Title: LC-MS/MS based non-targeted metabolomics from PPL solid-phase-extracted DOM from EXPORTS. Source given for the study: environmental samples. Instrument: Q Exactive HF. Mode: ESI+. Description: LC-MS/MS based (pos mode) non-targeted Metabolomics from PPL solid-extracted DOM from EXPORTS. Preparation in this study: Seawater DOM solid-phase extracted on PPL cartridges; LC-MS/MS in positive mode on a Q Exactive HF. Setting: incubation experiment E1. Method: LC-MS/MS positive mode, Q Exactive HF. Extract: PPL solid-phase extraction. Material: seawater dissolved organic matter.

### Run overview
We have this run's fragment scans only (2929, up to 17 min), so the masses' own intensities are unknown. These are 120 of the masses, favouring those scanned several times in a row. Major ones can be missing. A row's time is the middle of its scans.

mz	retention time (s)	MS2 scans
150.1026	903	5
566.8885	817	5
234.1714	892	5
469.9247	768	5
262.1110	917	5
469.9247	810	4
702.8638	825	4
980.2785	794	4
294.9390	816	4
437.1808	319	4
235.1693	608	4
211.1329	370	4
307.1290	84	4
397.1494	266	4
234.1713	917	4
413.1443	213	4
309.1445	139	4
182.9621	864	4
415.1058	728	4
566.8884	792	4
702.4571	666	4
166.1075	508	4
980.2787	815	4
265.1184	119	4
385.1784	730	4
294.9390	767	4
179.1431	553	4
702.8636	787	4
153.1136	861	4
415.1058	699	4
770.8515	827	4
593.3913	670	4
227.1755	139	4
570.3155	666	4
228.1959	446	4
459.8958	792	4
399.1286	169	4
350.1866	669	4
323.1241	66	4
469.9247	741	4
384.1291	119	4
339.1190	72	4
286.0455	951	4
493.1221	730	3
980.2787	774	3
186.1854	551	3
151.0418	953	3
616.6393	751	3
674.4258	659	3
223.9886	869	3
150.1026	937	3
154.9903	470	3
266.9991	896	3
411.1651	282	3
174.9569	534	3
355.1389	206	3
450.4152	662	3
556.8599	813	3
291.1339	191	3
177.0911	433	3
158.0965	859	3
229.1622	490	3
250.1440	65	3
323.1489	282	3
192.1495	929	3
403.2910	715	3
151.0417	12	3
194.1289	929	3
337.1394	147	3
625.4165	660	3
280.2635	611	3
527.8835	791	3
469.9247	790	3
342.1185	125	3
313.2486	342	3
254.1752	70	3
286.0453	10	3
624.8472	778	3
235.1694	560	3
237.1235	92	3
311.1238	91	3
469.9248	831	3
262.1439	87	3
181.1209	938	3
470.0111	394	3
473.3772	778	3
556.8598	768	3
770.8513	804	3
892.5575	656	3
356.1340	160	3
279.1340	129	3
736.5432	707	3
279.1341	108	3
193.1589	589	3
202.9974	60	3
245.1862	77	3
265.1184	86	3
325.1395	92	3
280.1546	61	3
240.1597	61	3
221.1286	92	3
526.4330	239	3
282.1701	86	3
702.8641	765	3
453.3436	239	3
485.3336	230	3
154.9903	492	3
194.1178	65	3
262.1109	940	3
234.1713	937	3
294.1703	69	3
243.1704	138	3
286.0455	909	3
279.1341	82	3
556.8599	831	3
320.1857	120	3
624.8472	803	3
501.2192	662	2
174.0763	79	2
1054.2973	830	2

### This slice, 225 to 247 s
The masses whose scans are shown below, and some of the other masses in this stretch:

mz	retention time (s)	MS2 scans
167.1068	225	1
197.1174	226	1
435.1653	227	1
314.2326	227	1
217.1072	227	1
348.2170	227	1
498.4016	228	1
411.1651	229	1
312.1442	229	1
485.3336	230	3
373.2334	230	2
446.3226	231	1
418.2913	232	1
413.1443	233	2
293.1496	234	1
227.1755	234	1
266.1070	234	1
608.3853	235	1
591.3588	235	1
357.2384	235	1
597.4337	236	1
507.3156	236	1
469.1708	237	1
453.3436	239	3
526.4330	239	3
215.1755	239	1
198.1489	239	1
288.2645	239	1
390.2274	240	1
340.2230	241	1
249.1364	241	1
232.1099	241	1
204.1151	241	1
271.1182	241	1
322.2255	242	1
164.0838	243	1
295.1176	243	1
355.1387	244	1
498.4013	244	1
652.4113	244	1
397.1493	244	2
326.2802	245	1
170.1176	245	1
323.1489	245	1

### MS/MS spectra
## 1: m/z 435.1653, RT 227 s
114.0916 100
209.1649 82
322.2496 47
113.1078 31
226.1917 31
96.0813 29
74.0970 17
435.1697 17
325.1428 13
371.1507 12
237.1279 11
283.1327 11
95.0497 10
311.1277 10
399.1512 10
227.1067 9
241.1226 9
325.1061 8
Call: Neutral losses: CH2O2 + H2O to 371.1507. Small ions: 114.0916 C6H12NO+, 113.1078 C6H13N2+, 96.0813 C6H10N+, 95.0497 C6H7O+, 74.0970 C4H12N+. Formula: undetermined. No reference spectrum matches.

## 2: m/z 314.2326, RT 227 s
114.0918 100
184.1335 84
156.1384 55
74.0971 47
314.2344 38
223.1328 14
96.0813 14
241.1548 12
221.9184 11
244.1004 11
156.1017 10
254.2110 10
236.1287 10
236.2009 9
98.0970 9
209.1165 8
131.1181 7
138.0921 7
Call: Tentative composition C17H32NO4+. Confidence 0.80.
Peak formulas, by exact mass:
- 74.0971 = C4H12N+
- 96.0813 = C6H10N+
- 98.0970 = C6H12N+
- 114.0918 = C6H12NO+
- 138.0921 = C8H12NO+
- 156.1017 = C8H14NO2+
- 156.1384 = C9H18NO+
- 184.1335 = C10H18NO2+
- 236.2009 = C15H26NO+
- 314.2344 = C17H32NO4+ precursor

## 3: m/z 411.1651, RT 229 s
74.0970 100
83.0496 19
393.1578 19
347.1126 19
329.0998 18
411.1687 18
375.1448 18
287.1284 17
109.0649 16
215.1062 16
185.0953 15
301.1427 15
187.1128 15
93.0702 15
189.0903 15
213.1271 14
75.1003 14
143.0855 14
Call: Tentative composition C20H27O9+.

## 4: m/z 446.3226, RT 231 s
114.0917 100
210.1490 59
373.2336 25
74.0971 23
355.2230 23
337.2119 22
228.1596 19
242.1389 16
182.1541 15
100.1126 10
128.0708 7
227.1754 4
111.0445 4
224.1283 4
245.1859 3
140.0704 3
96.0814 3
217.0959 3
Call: [M+NH4]+ of C22H40N2O6; a weak lead is O=C(O)CCCCCC(=O)NCCCCCCCCNC(=O)CCCCCC(=O)O or something close to it. Confidence 0.51.
Peak formulas, by exact mass:
- 74.0971 = C4H12N+
- 100.1126 = C6H14N+
- 111.0445 = C6H7O2+
- 114.0917 = C6H12NO+
- 128.0708 = C6H10NO2+
- 182.1541 = C11H20NO+
- 210.1490 = C12H20NO2+
- 227.1754 = C12H23N2O2+
- 228.1596 = C12H22NO3+
- 242.1389 = C12H20NO4+
- 373.2336 = C18H33N2O6+

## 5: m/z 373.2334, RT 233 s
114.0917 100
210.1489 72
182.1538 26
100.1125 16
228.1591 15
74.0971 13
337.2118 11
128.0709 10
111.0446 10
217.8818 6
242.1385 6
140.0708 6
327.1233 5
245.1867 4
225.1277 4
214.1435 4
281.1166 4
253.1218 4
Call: [M+H]+ of C18H32N2O6; a weak lead is O=C(O)CCCCC(=O)NCCCCCCNC(=O)CCCCC(=O)O or something close to it. Confidence 0.51. Class: Carboxylic acids and derivatives.
Candidates for C18H32N2O6 [M+H]+, with the chance of each:
- 0.24 O=C(O)CCCCC(=O)NCCCCCCNC(=O)CCCCC(=O)O
- 0.76 not listed
Peak formulas, by exact mass:
- 74.0971 = C4H12N+
- 100.1125 = C6H14N+
- 111.0446 = C6H7O2+
- 114.0917 = C6H12NO+
- 128.0709 = C6H10NO2+
- 140.0708 = C7H10NO2+
- 182.1538 = C11H20NO+
- 210.1489 = C12H20NO2+
- 214.1435 = C11H20NO3+
- 225.1277 = C16H17O+
- 228.1591 = C12H22NO3+
- 242.1385 = C12H20NO4+
- 245.1867 = C12H25N2O3+

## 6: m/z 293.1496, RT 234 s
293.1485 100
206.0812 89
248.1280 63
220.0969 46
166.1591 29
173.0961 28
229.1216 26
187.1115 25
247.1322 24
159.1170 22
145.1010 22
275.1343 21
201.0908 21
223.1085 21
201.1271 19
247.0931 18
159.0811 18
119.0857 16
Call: Neutral losses: CH3NO to 248.1280. Small ions: 173.0961 C12H13O+, 166.1591 C11H20N+, 159.1170 C12H15+, 119.0857 C9H11+. Formula: undetermined. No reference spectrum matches.

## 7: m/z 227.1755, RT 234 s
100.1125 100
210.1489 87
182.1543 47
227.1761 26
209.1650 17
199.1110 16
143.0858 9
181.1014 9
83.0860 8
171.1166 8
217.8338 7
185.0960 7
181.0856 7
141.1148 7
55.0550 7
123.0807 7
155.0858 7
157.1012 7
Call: C12H23N2O2+; most likely C12H22N2O2 as [M+H]+. No structure assigned. Confidence 0.84.
Peak formulas, by exact mass:
- 55.0550 = C4H7+
- 83.0860 = C6H11+
- 100.1125 = C6H14N+
- 123.0807 = C8H11O+
- 182.1543 = C11H20NO+
- 209.1650 = C12H21N2O+
- 210.1489 = C12H20NO2+
- 227.1761 = C12H23N2O2+ precursor

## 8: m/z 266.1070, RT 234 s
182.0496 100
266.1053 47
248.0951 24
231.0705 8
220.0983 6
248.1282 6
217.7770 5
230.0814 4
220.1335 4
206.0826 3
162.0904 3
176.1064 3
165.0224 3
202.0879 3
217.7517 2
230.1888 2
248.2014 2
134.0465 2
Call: [M+H]+ of C11H15N5OS, probably CSc1nc(NCC=C(C)CO)c2[nH]cnc2n1. Confidence 0.77. Class: Imidazopyrimidines.
Candidates for C11H15N5OS [M+H]+, with the chance of each:
- 0.77 CSc1nc(NCC=C(C)CO)c2[nH]cnc2n1
- 0.23 not listed
Peak formulas, by exact mass:
- 182.0496 = C6H8N5S+
- 231.0705 = C11H11N4S+
- 266.1053 = C11H16N5OS+ precursor

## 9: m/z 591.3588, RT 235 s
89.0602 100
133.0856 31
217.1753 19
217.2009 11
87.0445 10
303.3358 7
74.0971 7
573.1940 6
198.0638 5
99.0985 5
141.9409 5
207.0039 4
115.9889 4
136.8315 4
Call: [M+H]+ of C26H54O14, probably HO-PEG13-OH, OCCOCCOCCOCCOCCOCCOCCOCCOCCOCCOCCOCCOCCO. This scan alone may not settle the call. Confidence 0.73.
Candidates for C26H54O14 [M+H]+, with the chance of each:
- 0.73 HO-PEG13-OH, OCCOCCOCCOCCOCCOCCOCCOCCOCCOCCOCCOCCOCCO
- 0.27 not listed
Peak formulas, by exact mass:
- 87.0445 = C4H7O2+
- 89.0602 = C4H9O2+
- 133.0856 = C6H13O3+

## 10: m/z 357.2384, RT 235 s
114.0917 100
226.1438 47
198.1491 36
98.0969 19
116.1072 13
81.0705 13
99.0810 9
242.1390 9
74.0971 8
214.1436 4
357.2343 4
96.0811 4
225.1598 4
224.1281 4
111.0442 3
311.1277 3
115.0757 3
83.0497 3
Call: C18H33N2O5+; most likely C18H32N2O5 as [M+H]+. No structure assigned. Confidence 0.86.
Candidates for C18H32N2O5 [M+H]+, with the chance of each:
- 0.17 O=CCCCCCNC(=O)CCCCC(=O)NCCCCCC(=O)O (in silico)
- 0.83 not listed
Peak formulas, by exact mass:
- 74.0971 = C4H12N+
- 81.0705 = C6H9+
- 98.0969 = C6H12N+
- 99.0810 = C6H11O+
- 114.0917 = C6H12NO+
- 116.1072 = C6H14NO+
- 198.1491 = C11H20NO2+
- 214.1436 = C11H20NO3+
- 226.1438 = C12H20NO3+
- 242.1390 = C12H20NO4+

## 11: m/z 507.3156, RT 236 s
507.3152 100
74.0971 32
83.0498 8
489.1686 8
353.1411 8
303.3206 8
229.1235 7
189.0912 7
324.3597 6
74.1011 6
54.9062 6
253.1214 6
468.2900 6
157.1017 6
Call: C24H44N4NaO6+; most likely C24H44N4O6 as [M+Na]+. No structure assigned. Another ion of the same compound would help confirm this. Confidence 0.91.
Peak formulas, by exact mass:
- 74.0971 = C4H12N+
- 83.0498 = C5H7O+
- 157.1017 = C12H13+
- 189.0912 = C12H13O2+
- 229.1235 = C15H17O2+
- 507.3152 = C24H44N4NaO6+ precursor

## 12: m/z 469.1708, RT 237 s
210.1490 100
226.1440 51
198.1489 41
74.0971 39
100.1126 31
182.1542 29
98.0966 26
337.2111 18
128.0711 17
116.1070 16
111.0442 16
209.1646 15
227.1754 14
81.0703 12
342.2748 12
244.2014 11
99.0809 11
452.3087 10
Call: Small ions: 128.0711 C6H10NO2+, 116.1070 C6H14NO+, 111.0442 C6H7O2+, 100.1126 C6H14N+, 99.0809 C6H11O+, 98.0966 C6H12N+, 81.0703 C6H9+, 74.0971 C4H12N+. Formula: undetermined. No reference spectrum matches.

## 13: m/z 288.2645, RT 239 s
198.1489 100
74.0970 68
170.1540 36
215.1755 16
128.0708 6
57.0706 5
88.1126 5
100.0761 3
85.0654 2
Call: Ranked ion formulas (unconfirmed): C15H34N3O2+, score 0.59. The first would be C15H33N3O2 as [M+H]+. If C15H34N3O2+: assigned product ions: 215.1755 C11H23N2O2+, 170.1540 C10H20NO+, 128.0708 C6H10NO2+, 88.1126 C5H14N+, 74.0970 C4H12N+, 57.0706 C4H9+. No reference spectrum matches.

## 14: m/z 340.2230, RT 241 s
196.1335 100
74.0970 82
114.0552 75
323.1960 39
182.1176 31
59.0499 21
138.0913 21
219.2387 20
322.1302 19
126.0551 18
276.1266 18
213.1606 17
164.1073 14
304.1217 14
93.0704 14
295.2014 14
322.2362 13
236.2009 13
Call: Tentative composition C17H30N3O4+. Another ion of the same compound would help confirm this. Confidence 0.69.
Peak formulas, by exact mass:
- 59.0499 = C3H7O+
- 74.0970 = C4H12N+
- 93.0704 = C7H9+
- 114.0552 = C5H8NO2+
- 126.0551 = C6H8NO2+
- 138.0913 = C8H12NO+
- 164.1073 = C10H14NO+
- 182.1176 = C10H16NO2+
- 196.1335 = C11H18NO2+
- 213.1606 = C11H21N2O2+
- 236.2009 = C15H26NO+

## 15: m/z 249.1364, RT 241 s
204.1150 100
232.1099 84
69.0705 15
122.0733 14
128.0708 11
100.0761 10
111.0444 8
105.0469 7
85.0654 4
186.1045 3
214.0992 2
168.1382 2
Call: C11H22ClN2O2+; most likely C11H21ClN2O2 as [M+H]+. No structure assigned. Confidence 0.89.
Candidates for C11H21ClN2O2 [M+H]+, with the chance of each:
- 0.21 NC(=O)CCCCC(=O)NCCCCCCl (in silico)
- 0.79 not listed
Peak formulas, by exact mass:
- 69.0705 = C5H9+
- 100.0761 = C5H10NO+
- 105.0469 = C5H10Cl+
- 111.0444 = C6H7O2+
- 122.0733 = C5H13ClN+
- 128.0708 = C6H10NO2+
- 204.1150 = C10H19ClNO+
- 232.1099 = C11H19ClNO2+

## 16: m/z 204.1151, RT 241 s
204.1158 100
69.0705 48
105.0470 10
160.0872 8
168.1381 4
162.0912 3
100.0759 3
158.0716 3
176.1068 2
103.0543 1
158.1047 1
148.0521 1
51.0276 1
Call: Tentative composition C10H19ClNO+. Possibly formed in the source. Confidence 0.81.
Peak formulas, by exact mass:
- 69.0705 = C5H9+
- 100.0759 = C5H10NO+
- 105.0470 = C5H10Cl+
- 168.1381 = C10H18NO+
- 204.1158 = C10H19ClNO+ precursor

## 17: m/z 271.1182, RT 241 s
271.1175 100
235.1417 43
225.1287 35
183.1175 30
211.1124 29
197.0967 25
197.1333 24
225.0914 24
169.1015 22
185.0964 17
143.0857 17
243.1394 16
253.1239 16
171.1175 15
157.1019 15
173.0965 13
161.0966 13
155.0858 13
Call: Comes out with scan 15, and together they fit one molecule, C11H21ClN2O2, as [M+H]+ there and [M+Na]+ here. So this ion is probably C11H21ClN2NaO2+.

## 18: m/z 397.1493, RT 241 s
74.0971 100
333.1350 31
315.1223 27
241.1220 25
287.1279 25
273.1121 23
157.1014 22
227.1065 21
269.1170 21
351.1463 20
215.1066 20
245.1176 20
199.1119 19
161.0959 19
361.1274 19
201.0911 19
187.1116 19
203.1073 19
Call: C19H25O9+; most likely C19H24O9 as [M+H]+. No structure assigned. Confidence 0.90.
Peak formulas, by exact mass:
- 157.1014 = C12H13+
- 161.0959 = C11H13O+
- 187.1116 = C13H15O+
- 199.1119 = C14H15O+
- 201.0911 = C13H13O2+
- 203.1073 = C13H15O2+
- 215.1066 = C14H15O2+
- 227.1065 = C15H15O2+
- 241.1220 = C16H17O2+
- 245.1176 = C15H17O3+
- 269.1170 = C17H17O3+
- 273.1121 = C16H17O4+
- 287.1279 = C17H19O4+
- 333.1350 = C18H21O6+

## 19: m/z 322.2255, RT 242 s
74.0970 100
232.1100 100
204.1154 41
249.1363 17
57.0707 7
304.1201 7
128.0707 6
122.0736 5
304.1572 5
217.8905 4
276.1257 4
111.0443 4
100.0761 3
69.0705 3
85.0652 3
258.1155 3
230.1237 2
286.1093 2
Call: Small ions: 74.0970 C4H12N+. Ranked ion formulas (unconfirmed): C14H33N3O3P+, score 0.26. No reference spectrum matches.

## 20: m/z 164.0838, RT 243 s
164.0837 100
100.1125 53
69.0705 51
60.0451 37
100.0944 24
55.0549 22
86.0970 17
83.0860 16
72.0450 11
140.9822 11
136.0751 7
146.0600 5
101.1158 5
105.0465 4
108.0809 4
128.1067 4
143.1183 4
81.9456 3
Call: C7H15ClNO+; most likely C7H14ClNO as [M+H]+. No structure assigned. Confidence 0.78.
Candidates for C7H14ClNO [M+H]+, with the chance of each:
- 0.47 N-(5-chloropentyl)acetamide, CC(=O)NCCCCCCl
- 0.53 not listed
Peak formulas, by exact mass:
- 55.0549 = C4H7+
- 60.0451 = C2H6NO+
- 69.0705 = C5H9+
- 72.0450 = C3H6NO+
- 83.0860 = C6H11+
- 86.0970 = C5H12N+
- 100.1125 = C6H14N+
- 105.0465 = C5H10Cl+
- 128.1067 = C7H14NO+
- 164.0837 = C7H15ClNO+ precursor

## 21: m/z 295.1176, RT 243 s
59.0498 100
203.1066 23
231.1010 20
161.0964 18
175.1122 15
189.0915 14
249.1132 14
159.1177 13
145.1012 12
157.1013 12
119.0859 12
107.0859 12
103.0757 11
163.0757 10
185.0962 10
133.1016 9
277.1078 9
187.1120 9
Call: C15H19O6+; most likely C15H18O6 as [M+H]+. No structure assigned. Confidence 0.93.
Candidates for C15H18O6 [M+H]+, with the chance of each:
- 0.10 Merrilactone A, CC12OC3C4(C)C(=O)OCC4(C)C4(CC1O)OC(=O)CC324
- 0.90 not listed
Peak formulas, by exact mass:
- 59.0498 = C3H7O+
- 103.0757 = C5H11O2+
- 107.0859 = C8H11+
- 119.0859 = C9H11+
- 133.1016 = C10H13+
- 145.1012 = C11H13+
- 157.1013 = C12H13+
- 159.1177 = C12H15+
- 161.0964 = C11H13O+
- 163.0757 = C10H11O2+
- 175.1122 = C12H15O+
- 185.0962 = C13H13O+
- 187.1120 = C13H15O+
- 189.0915 = C12H13O2+
- 203.1066 = C13H15O2+
- 249.1132 = C14H17O4+
- 277.1078 = C15H17O5+

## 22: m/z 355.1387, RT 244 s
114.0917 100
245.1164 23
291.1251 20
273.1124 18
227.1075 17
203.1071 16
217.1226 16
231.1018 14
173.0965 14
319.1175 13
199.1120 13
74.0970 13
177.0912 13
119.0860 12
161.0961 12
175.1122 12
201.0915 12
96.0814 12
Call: C17H23O8+; most likely C17H22O8 as [M+H]+. No structure assigned. Confidence 0.77.
Peak formulas, by exact mass:
- 119.0860 = C9H11+
- 161.0961 = C11H13O+
- 173.0965 = C12H13O+
- 175.1122 = C12H15O+
- 177.0912 = C11H13O2+
- 199.1120 = C14H15O+
- 201.0915 = C13H13O2+
- 203.1071 = C13H15O2+
- 217.1226 = C14H17O2+
- 227.1075 = C15H15O2+
- 231.1018 = C14H15O3+
- 273.1124 = C16H17O4+

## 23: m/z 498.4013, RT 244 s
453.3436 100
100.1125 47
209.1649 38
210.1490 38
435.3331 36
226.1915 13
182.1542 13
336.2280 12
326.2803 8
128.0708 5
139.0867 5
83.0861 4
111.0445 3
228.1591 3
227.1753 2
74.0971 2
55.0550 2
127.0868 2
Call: Neutral losses: C2H7N to 453.3436. Small ions: 100.1125 C6H14N+. Formula: undetermined. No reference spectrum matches.

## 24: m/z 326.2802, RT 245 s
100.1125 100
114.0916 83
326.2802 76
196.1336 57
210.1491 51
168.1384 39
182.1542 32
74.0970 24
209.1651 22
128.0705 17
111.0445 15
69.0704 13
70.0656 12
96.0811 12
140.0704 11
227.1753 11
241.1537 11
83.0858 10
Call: Ion formula C18H36N3O2+; adduct and structure open. This scan alone may not settle the call. Confidence 0.94.
Peak formulas, by exact mass:
- 69.0704 = C5H9+
- 70.0656 = C4H8N+
- 74.0970 = C4H12N+
- 83.0858 = C6H11+
- 96.0811 = C6H10N+
- 100.1125 = C6H14N+
- 111.0445 = C6H7O2+
- 114.0916 = C6H12NO+
- 128.0705 = C6H10NO2+
- 140.0704 = C7H10NO2+
- 168.1384 = C10H18NO+
- 182.1542 = C11H20NO+
- 196.1336 = C11H18NO2+
- 209.1651 = C12H21N2O+
- 210.1491 = C12H20NO2+
- 227.1753 = C12H23N2O2+
- 326.2802 = C18H36N3O2+ precursor

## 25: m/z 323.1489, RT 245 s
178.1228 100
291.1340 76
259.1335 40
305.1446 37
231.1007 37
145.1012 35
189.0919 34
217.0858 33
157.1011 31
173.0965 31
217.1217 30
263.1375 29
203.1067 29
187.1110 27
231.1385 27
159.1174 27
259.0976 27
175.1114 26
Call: Neutral losses: CH2O2 + H2O to 259.1335. Small ions: 159.1174 C12H15+, 145.1012 C11H13+. Formula: undetermined. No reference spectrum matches.

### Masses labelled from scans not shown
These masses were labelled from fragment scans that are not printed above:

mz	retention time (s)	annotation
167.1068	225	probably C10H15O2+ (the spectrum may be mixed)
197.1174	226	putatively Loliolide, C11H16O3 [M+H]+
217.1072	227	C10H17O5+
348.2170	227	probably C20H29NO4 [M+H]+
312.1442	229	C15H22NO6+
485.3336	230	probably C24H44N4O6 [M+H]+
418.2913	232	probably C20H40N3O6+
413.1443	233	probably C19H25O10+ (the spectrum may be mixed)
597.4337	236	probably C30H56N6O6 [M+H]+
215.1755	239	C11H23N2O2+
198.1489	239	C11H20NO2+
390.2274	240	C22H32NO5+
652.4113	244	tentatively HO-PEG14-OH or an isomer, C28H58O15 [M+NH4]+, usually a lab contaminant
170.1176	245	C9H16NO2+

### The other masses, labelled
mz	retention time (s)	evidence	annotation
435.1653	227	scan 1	unassigned
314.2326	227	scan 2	tentatively C17H32NO4+
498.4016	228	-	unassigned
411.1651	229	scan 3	tentatively C20H27O9+
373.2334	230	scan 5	tentatively O=C(O)CCCCC(=O)NCCCCCCNC(=O)CCCCC(=O)O or an isomer, C18H32N2O6 [M+H]+, usually a lab contaminant
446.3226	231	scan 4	tentatively O=C(O)CCCCCC(=O)NCCCCCCCCNC(=O)CCCCCC(=O)O or an isomer, C22H40N2O6 [M+NH4]+
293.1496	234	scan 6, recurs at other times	unassigned (perhaps background, or a peak's tail)
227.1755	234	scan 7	probably C12H22N2O2 [M+H]+
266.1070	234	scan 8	likely CSc1nc(NCC=C(C)CO)c2[nH]cnc2n1, C11H15N5OS [M+H]+
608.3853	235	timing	probably [M+NH4]+ of the molecule that gives 591.3588 (likely HO-PEG13-OH), usually a lab contaminant
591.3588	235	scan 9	likely HO-PEG13-OH, C26H54O14 [M+H]+, usually a lab contaminant
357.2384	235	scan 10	probably C18H32N2O5 [M+H]+
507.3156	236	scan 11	probably C24H44N4O6 [M+Na]+
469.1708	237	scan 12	unassigned
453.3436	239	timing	probably [2M+H]+ of the molecule that gives 227.1755 (C12H22N2O2)
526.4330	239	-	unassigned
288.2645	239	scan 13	unassigned
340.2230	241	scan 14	tentatively C17H30N3O4+
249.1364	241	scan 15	probably C11H21ClN2O2 [M+H]+
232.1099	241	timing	probably [M+H-NH3]+ of the molecule that gives 249.1364 (C11H21ClN2O2)
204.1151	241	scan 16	tentatively C10H19ClNO+
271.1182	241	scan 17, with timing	probably [M+Na]+ of the molecule that gives 249.1364 (C11H21ClN2O2)
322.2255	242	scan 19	unassigned
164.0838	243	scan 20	probably C7H14ClNO [M+H]+
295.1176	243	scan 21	probably C15H18O6 [M+H]+
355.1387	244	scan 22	probably C17H22O8 [M+H]+
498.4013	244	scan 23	unassigned
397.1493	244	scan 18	probably C19H24O9 [M+H]+
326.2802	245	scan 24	probably C18H36N3O2+
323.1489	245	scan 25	unassigned

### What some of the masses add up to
- At 234 s, 2 masses probably come from one molecule, C12H22N2O2: 227.1755 [M+H]+ and 453.3436 [2M+H]+.
- At 235 s, 2 masses probably come from one molecule, likely HO-PEG13-OH (C26H54O14), usually a lab contaminant: 591.3588 [M+H]+ and 608.3853 [M+NH4]+.
- At 241 s, 3 masses probably come from one molecule, C11H21ClN2O2: 249.1364 [M+H]+, 271.1182 [M+Na]+ and 232.1099 [M+H-NH3]+.